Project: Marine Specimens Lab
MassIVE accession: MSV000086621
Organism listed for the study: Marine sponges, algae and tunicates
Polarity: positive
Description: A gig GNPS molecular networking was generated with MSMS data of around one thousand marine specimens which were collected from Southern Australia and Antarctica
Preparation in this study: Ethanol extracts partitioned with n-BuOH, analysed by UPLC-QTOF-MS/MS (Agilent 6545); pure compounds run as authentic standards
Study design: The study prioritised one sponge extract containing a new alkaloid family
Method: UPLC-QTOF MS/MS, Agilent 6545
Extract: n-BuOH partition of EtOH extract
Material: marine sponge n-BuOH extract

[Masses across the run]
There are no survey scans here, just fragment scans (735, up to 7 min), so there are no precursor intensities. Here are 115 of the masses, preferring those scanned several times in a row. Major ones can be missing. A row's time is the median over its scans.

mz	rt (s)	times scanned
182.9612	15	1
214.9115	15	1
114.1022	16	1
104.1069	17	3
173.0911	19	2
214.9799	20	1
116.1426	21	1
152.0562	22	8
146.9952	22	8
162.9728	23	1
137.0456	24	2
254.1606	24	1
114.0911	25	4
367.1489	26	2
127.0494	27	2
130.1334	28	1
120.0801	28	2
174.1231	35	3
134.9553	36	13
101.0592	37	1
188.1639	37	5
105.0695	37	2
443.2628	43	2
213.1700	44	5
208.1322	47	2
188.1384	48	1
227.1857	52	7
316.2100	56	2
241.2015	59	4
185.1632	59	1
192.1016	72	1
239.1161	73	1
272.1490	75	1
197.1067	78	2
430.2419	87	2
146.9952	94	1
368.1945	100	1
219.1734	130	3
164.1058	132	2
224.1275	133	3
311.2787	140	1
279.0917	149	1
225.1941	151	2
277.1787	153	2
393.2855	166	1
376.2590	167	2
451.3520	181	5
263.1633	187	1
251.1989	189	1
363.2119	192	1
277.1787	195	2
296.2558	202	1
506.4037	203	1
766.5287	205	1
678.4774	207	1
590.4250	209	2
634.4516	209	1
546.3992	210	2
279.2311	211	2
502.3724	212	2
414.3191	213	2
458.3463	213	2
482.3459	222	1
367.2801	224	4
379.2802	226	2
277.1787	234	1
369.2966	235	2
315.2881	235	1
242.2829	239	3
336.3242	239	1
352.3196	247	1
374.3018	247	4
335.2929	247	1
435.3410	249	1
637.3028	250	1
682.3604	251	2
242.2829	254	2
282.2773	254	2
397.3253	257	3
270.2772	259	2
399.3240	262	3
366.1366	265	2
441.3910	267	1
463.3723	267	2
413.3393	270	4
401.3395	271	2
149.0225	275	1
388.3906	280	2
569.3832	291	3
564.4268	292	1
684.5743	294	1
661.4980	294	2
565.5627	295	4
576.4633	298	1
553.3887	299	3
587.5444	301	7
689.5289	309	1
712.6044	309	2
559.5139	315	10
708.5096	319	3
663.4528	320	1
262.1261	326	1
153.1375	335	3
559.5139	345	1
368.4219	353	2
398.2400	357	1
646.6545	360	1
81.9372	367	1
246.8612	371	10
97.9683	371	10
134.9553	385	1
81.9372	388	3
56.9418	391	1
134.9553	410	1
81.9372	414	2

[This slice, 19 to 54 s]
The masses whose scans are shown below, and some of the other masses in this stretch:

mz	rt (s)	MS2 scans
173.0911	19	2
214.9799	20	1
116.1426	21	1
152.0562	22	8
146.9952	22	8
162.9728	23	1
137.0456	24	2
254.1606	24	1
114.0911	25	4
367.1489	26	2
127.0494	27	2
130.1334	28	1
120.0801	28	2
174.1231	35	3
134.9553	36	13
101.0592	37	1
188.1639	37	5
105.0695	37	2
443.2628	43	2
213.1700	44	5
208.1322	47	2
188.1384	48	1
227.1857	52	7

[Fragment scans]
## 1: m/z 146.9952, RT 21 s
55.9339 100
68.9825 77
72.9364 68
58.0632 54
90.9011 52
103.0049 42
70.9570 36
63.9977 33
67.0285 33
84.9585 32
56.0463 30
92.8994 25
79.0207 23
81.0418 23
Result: Likely inorganic or metal-containing ion. A better scan would help confirm this. Estimated probability 0.78.

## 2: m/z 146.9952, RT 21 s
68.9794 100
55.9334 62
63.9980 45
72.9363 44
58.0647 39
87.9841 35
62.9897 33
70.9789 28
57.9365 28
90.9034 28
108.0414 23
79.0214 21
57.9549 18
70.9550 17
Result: Likely inorganic or metal-containing ion. A better scan would help confirm this. Estimated probability 0.77.

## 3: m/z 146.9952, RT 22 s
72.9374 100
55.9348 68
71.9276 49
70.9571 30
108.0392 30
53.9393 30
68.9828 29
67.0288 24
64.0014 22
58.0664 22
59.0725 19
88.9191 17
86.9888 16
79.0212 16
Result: Likely inorganic or metal-containing ion. A better scan would help confirm this. Estimated probability 0.78.

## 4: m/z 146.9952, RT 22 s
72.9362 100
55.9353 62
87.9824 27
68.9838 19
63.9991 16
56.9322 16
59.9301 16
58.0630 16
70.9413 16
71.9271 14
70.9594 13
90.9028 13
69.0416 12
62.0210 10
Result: Likely inorganic or metal-containing ion. A better scan would help confirm this. Estimated probability 0.78.

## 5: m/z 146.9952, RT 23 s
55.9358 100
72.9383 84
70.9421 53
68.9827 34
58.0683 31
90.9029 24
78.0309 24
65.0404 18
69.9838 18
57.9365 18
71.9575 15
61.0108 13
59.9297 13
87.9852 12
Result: Likely inorganic or metal-containing ion. Estimated probability 0.80.

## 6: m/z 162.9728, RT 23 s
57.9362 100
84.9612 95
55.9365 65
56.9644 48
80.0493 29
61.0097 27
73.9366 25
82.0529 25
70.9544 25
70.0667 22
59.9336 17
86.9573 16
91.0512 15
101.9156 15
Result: Likely inorganic or metal-containing ion. A better scan would help confirm this. Estimated probability 0.78.

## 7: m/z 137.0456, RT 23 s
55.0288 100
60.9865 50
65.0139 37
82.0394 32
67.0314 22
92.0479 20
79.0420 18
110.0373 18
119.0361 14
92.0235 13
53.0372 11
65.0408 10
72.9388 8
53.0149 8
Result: C5H5N4O+; most likely C5H4N4O as [M+H]+. No structure assigned. Estimated probability 0.97.
Peak formulas, by exact mass: 119.0361: C5H3N4+ loss of H2O | 92.0235: C4H2N3+ loss of CH3NO | 82.0394: C3H4N3+ loss of C2HNO | 65.0139: C3HN2+ loss of C2H4N2O | 55.0288: C2H3N2+ loss of C3H2N2O
Candidates for C5H4N4O [M+H]+, with the chance of each: Hypoxanthine, Oc1ncnc2nc[nH]c12 29% | Allopurinol, Oc1ncnc2n[nH]cc12 21% | 8H-purin-2-ol, Oc1ncc2c(n1)=NCN=2 6% | 1H-imidazo[4,5-d][1,2,6]oxadiazepine, C1=NOC=Nc2nc[nH]c21 4% | none of these 40%

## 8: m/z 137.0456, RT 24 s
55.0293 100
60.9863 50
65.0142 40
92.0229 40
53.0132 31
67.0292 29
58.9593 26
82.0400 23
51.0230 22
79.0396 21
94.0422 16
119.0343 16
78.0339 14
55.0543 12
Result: Tentatively Hypoxanthine, Oc1ncnc2nc[nH]c12 (C5H4N4O, [M+H]+). Estimated probability 0.68.
Peak formulas, by exact mass: 119.0343: C5H3N4+ loss of H2O | 92.0229: C4H2N3+ loss of CH3NO | 82.0400: C3H4N3+ loss of C2HNO | 67.0292: C3H3N2+ loss of C2H2N2O | 65.0142: C3HN2+ loss of C2H4N2O | 55.0293: C2H3N2+ loss of C3H2N2O | 53.0132: C2HN2+ loss of C3H4N2O
Candidates for C5H4N4O [M+H]+, with the chance of each: Hypoxanthine, Oc1ncnc2nc[nH]c12 68% | Allopurinol, Oc1ncnc2n[nH]cc12 7% | none of these 25%

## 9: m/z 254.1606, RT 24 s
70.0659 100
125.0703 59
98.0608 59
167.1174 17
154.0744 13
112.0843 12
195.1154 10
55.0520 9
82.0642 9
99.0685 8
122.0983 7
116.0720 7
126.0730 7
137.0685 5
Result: [M+H]+ of C11H19N5O2; a weak lead is Verpacamide A, NC(N)=NCCCC1NC(=O)C2CCCN2C1=O or something close to it. Estimated probability 0.66.
Peak formulas, by exact mass: 167.1174: C9H15N2O+ loss of C2H5N3O | 125.0703: C6H9N2O+ loss of C5H11N3O | 116.0720: C5H10NO2+ loss of C6H10N4 | 98.0608: C5H8NO+ loss of C6H12N4O | 82.0642: C5H8N+ loss of C6H12N4O2 | 70.0659: C4H8N+ loss of C7H12N4O2

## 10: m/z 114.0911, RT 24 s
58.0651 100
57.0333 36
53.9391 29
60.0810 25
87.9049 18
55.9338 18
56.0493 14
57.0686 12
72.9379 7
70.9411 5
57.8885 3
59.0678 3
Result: C6H12NO+; most likely C6H11NO as [M+H]+. No structure assigned. Estimated probability 0.97.
Peak formulas, by exact mass: 60.0810: C3H10N+ loss of C3H2O | 58.0651: C3H8N+ loss of C3H4O | 57.0686: C4H9+ loss of C2H3NO | 57.0333: C3H5O+ loss of C3H7N | 56.0493: C3H6N+ loss of C3H6O

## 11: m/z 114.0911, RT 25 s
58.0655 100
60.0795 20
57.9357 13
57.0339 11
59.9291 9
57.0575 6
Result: C6H12NO+; most likely C6H11NO as [M+H]+. No structure assigned. Estimated probability 0.94.
Peak formulas, by exact mass: 60.0795: C3H10N+ loss of C3H2O | 58.0655: C3H8N+ loss of C3H4O | 57.0339: C3H5O+ loss of C3H7N

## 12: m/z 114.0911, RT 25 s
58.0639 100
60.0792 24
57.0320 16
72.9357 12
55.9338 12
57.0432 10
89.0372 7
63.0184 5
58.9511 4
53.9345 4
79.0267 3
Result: C6H12NO+; most likely C6H11NO as [M+H]+. No structure assigned. A better scan would help confirm this. Estimated probability 0.90.
Peak formulas, by exact mass: 60.0792: C3H10N+ loss of C3H2O | 58.0639: C3H8N+ loss of C3H4O | 57.0320: C3H5O+ loss of C3H7N

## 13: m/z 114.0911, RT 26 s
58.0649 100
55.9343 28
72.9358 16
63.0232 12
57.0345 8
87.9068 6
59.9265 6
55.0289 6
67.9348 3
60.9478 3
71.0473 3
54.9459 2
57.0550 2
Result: C6H12NO+; most likely C6H11NO as [M+H]+. No structure assigned. Estimated probability 0.85.
Peak formulas, by exact mass: 58.0649: C3H8N+ loss of C3H4O | 57.0345: C3H5O+ loss of C3H7N

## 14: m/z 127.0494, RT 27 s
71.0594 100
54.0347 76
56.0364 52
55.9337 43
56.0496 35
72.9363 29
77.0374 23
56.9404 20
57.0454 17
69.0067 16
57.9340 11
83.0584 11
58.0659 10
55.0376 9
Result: C5H7N2O2+; most likely C5H6N2O2 as [M+H]+. No structure assigned. Estimated probability 0.91.
Peak formulas, by exact mass: 71.0594: C3H7N2+ loss of C2O2 | 57.0454: C2H5N2+ loss of C3H2O2 | 56.0496: C3H6N+ loss of C2HNO2 | 54.0347: C3H4N+ loss of C2H3NO2

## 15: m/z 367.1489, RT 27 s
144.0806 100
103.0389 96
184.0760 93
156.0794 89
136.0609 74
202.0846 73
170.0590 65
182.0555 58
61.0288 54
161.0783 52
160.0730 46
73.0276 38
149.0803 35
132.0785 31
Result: Possibly a dimer of the ion at 184.0760. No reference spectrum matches. No formula scored well. Small ions: 144.0806 C10H10N+, 103.0389 C4H7O3+, 73.0276 C3H5O2+, 61.0288 C2H5O2+.

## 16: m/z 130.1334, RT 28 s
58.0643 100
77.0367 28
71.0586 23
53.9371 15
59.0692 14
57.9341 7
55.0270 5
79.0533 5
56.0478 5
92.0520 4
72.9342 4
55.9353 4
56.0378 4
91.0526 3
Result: C6H16N3+; most likely C6H15N3 as [M+H]+. No structure assigned. A better scan would help confirm this. Estimated probability 0.84.
Peak formulas, by exact mass: 58.0643: C3H8N+ loss of C3H8N2
Candidates for C6H15N3 [M+H]+, with the chance of each: 1,4,7-Triazacyclononane, C1CNCCNCCN1 32% | none of these 68%

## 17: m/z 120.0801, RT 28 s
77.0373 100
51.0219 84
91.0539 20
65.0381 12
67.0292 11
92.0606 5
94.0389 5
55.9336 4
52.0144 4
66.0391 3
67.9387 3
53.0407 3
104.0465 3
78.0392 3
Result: The ion is C8H10N+. Estimated probability 1.00. Class: Benzene and substituted derivatives.
Peak formulas, by exact mass: 91.0539: C7H7+ loss of CH3N | 77.0373: C6H5+ loss of C2H5N | 65.0381: C5H5+ loss of C3H5N | 51.0219: C4H3+ loss of C4H7N

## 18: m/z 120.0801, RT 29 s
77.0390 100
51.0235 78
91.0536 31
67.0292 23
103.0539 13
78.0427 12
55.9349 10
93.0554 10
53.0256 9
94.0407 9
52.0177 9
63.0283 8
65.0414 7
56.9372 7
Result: The ion is C8H10N+. Estimated probability 1.00.
Peak formulas, by exact mass: 103.0539: C8H7+ loss of NH3 | 91.0536: C7H7+ loss of CH3N | 77.0390: C6H5+ loss of C2H5N | 52.0177: C3H2N+ loss of C5H8 | 51.0235: C4H3+ loss of C4H7N

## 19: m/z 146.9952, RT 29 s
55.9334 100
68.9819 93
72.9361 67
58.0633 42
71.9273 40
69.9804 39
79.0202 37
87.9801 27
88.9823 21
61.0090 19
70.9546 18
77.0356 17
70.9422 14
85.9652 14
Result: Likely inorganic or metal-containing ion. Estimated probability 0.80.

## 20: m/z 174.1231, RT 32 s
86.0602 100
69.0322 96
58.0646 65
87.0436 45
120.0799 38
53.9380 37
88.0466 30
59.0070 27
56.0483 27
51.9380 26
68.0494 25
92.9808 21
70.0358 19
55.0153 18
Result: C7H16N3O2+; most likely C7H15N3O2 as [M+H]+. No structure assigned. Estimated probability 0.81.
Peak formulas, by exact mass: 87.0436: C4H7O2+ loss of C3H9N3 | 86.0602: C4H8NO+ loss of C3H8N2O | 68.0494: C4H6N+ loss of C3H10N2O2 | 58.0646: C3H8N+ loss of C4H8N2O2 | 56.0483: C3H6N+ loss of C4H10N2O2

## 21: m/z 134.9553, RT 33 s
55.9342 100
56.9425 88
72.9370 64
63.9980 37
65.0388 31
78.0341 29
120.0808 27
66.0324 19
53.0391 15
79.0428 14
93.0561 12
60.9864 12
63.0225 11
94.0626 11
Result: Likely iron adduct ion: FeC2H7OS+. Estimated probability 0.97.

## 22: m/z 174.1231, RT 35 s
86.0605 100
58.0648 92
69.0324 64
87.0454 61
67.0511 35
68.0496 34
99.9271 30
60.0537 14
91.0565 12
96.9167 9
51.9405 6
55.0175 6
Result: C7H16N3O2+; most likely C7H15N3O2 as [M+H]+. No structure assigned. Estimated probability 0.92.
Peak formulas, by exact mass: 87.0454: C4H7O2+ loss of C3H9N3 | 86.0605: C4H8NO+ loss of C3H8N2O | 69.0324: C4H5O+ loss of C3H11N3O | 68.0496: C4H6N+ loss of C3H10N2O2 | 58.0648: C3H8N+ loss of C4H8N2O2 | 55.0175: C3H3O+ loss of C4H13N3O

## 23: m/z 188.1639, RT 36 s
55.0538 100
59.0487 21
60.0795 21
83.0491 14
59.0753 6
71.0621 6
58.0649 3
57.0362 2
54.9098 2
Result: C10H22NO2+; most likely C10H22NO2 as [M]+. No structure assigned. Estimated probability 0.88. Class: Fatty Acyls.
Peak formulas, by exact mass: 83.0491: C5H7O+ | 60.0795: C3H10N+ loss of C7H12O2 | 59.0487: C3H7O+ loss of C7H15NO | 55.0538: C4H7+ loss of C6H15NO2
Candidates for C10H22NO2 [M]+, with the chance of each: CCOC(=O)CCCC[N+](C)(C)C (in silico) 18% | none of these 82%

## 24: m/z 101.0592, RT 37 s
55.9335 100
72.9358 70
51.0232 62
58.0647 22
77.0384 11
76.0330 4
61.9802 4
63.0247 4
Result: C5H9O2+; most likely C5H8O2 as [M+H]+. No structure assigned. Much of the strong signal is not assigned to this ion.

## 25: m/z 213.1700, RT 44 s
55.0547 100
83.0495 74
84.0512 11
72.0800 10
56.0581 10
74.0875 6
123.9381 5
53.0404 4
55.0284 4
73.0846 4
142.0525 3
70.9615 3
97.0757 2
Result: C10H21N4O+; most likely C10H20N4O as [M+H]+. No structure assigned. Estimated probability 0.98.
Peak formulas, by exact mass: 83.0495: C5H7O+ loss of C5H14N4 | 72.0800: C4H10N+ loss of C6H11N3O | 55.0547: C4H7+ loss of C6H14N4O | 55.0284: C2H3N2+ loss of C8H18N2O
Candidates for C10H20N4O [M+H]+, with the chance of each: CC(C)=CC(=O)NCCCCNC(=N)N (in silico) 13% | CC=C(C)C(=O)NCCCCNC(=N)N (in silico) 9% | none of these 78%

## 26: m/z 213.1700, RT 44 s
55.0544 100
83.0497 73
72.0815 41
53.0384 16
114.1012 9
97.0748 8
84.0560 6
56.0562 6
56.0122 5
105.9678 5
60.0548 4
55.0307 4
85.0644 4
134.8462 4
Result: C10H21N4O+; most likely C10H20N4O as [M+H]+. No structure assigned. Estimated probability 0.97.
Peak formulas, by exact mass: 114.1012: C5H12N3+ loss of C5H9NO | 97.0748: C5H9N2+ loss of C5H12N2O | 84.0560: C3H6N3+ loss of C7H15NO | 83.0497: C5H7O+ loss of C5H14N4 | 72.0815: C4H10N+ loss of C6H11N3O | 56.0122: C2H2NO+ loss of C8H19N3 | 55.0544: C4H7+ loss of C6H14N4O | 53.0384: C4H5+ loss of C6H16N4O
Candidates for C10H20N4O [M+H]+, with the chance of each: CC(C)=CC(=O)NCCCCNC(=N)N (in silico) 13% | CC=C(C)C(=O)NCCCCNC(=N)N (in silico) 9% | none of these 78%

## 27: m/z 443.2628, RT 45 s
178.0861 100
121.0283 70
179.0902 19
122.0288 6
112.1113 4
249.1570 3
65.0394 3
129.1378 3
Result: C24H35N4O4+; most likely C24H34N4O4 as [M+H]+. No structure assigned. Estimated probability 0.82.
Peak formulas, by exact mass: 178.0861: C10H12NO2+ | 121.0283: C7H5O2+
Candidates for C24H34N4O4 [M+H]+, with the chance of each: O=C(NCCCNCCCCNCCCNC(=O)c1ccccc1O)c1ccccc1O 13% | O=C(NCCCNCCCCNCCCNC(=O)c1ccc(O)cc1)c1ccc(O)cc1 (in silico) 3% | none of these 84%

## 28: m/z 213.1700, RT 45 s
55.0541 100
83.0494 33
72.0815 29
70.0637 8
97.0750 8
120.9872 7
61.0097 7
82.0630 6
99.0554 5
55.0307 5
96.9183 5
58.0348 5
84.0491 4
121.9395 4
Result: C10H21N4O+; most likely C10H20N4O as [M+H]+. No structure assigned. Estimated probability 0.95.
Peak formulas, by exact mass: 99.0554: C4H7N2O+ loss of C6H14N2 | 97.0750: C5H9N2+ loss of C5H12N2O | 83.0494: C5H7O+ loss of C5H14N4 | 72.0815: C4H10N+ loss of C6H11N3O | 70.0637: C4H8N+ loss of C6H13N3O | 55.0541: C4H7+ loss of C6H14N4O
Candidates for C10H20N4O [M+H]+, with the chance of each: CC(C)=CC(=O)NCCCCNC(=N)N (in silico) 13% | CC=C(C)C(=O)NCCCCNC(=N)N (in silico) 9% | none of these 78%

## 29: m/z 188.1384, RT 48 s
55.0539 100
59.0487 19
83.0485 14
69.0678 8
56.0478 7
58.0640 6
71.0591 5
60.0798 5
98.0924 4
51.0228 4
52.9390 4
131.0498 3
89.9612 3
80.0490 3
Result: C8H18N3O2+; most likely C8H17N3O2 as [M+H]+. No structure assigned. Estimated probability 0.96.
Peak formulas, by exact mass: 83.0485: C5H7O+ loss of C3H11N3O | 71.0591: C3H7N2+ loss of C5H11NO2 | 60.0798: C3H10N+ loss of C5H8N2O2 | 59.0487: C3H7O+ loss of C5H11N3O | 58.0640: C3H8N+ loss of C5H10N2O2 | 55.0539: C4H7+ loss of C4H11N3O2

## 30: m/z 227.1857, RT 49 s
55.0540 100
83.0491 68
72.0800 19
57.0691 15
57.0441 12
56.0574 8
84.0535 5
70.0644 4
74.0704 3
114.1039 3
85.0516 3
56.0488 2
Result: C11H23N4O+; most likely C11H22N4O as [M+H]+. No structure assigned. Estimated probability 0.96.
Peak formulas, by exact mass: 83.0491: C5H7O+ loss of C6H16N4 | 72.0800: C4H10N+ loss of C7H13N3O | 57.0691: C4H9+ loss of C7H14N4O | 57.0441: C2H5N2+ loss of C9H18N2O | 55.0540: C4H7+ loss of C7H16N4O

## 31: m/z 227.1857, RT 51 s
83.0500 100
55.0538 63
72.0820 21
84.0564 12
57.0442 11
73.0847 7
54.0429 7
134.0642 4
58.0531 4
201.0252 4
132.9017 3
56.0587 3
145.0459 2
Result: C11H23N4O+; most likely C11H22N4O as [M+H]+. No structure assigned. Estimated probability 0.95.
Peak formulas, by exact mass: 84.0564: C3H6N3+ loss of C8H17NO | 83.0500: C5H7O+ loss of C6H16N4 | 72.0820: C4H10N+ loss of C7H13N3O | 57.0442: C2H5N2+ loss of C9H18N2O | 55.0538: C4H7+ loss of C7H16N4O

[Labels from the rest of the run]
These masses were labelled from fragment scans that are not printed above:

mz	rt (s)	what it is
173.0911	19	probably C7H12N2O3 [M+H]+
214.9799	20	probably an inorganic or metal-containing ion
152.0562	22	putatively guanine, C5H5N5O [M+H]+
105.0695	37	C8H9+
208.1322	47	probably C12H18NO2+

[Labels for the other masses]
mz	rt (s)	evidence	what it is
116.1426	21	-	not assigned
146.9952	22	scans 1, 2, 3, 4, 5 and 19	probably an inorganic or metal-containing ion
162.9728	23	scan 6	probably an inorganic or metal-containing ion
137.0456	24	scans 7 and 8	tentatively Hypoxanthine, C5H4N4O [M+H]+
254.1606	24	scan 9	tentatively Verpacamide A or an isomer, C11H19N5O2 [M+H]+
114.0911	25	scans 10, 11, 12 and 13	probably C6H11NO [M+H]+
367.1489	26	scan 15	not assigned
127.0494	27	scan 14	probably C5H6N2O2 [M+H]+
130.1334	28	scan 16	probably C6H15N3 [M+H]+
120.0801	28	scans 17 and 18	C8H10N+
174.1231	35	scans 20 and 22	probably C7H15N3O2 [M+H]+
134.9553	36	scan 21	probably an iron adduct ion
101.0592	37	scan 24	probably C5H8O2 [M+H]+ (the spectrum may be mixed)
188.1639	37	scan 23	probably C10H22NO2 [M]+
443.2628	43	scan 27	probably C24H34N4O4 [M+H]+
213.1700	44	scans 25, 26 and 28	probably C10H20N4O [M+H]+
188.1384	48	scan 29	probably C8H17N3O2 [M+H]+
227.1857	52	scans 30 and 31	probably C11H22N4O [M+H]+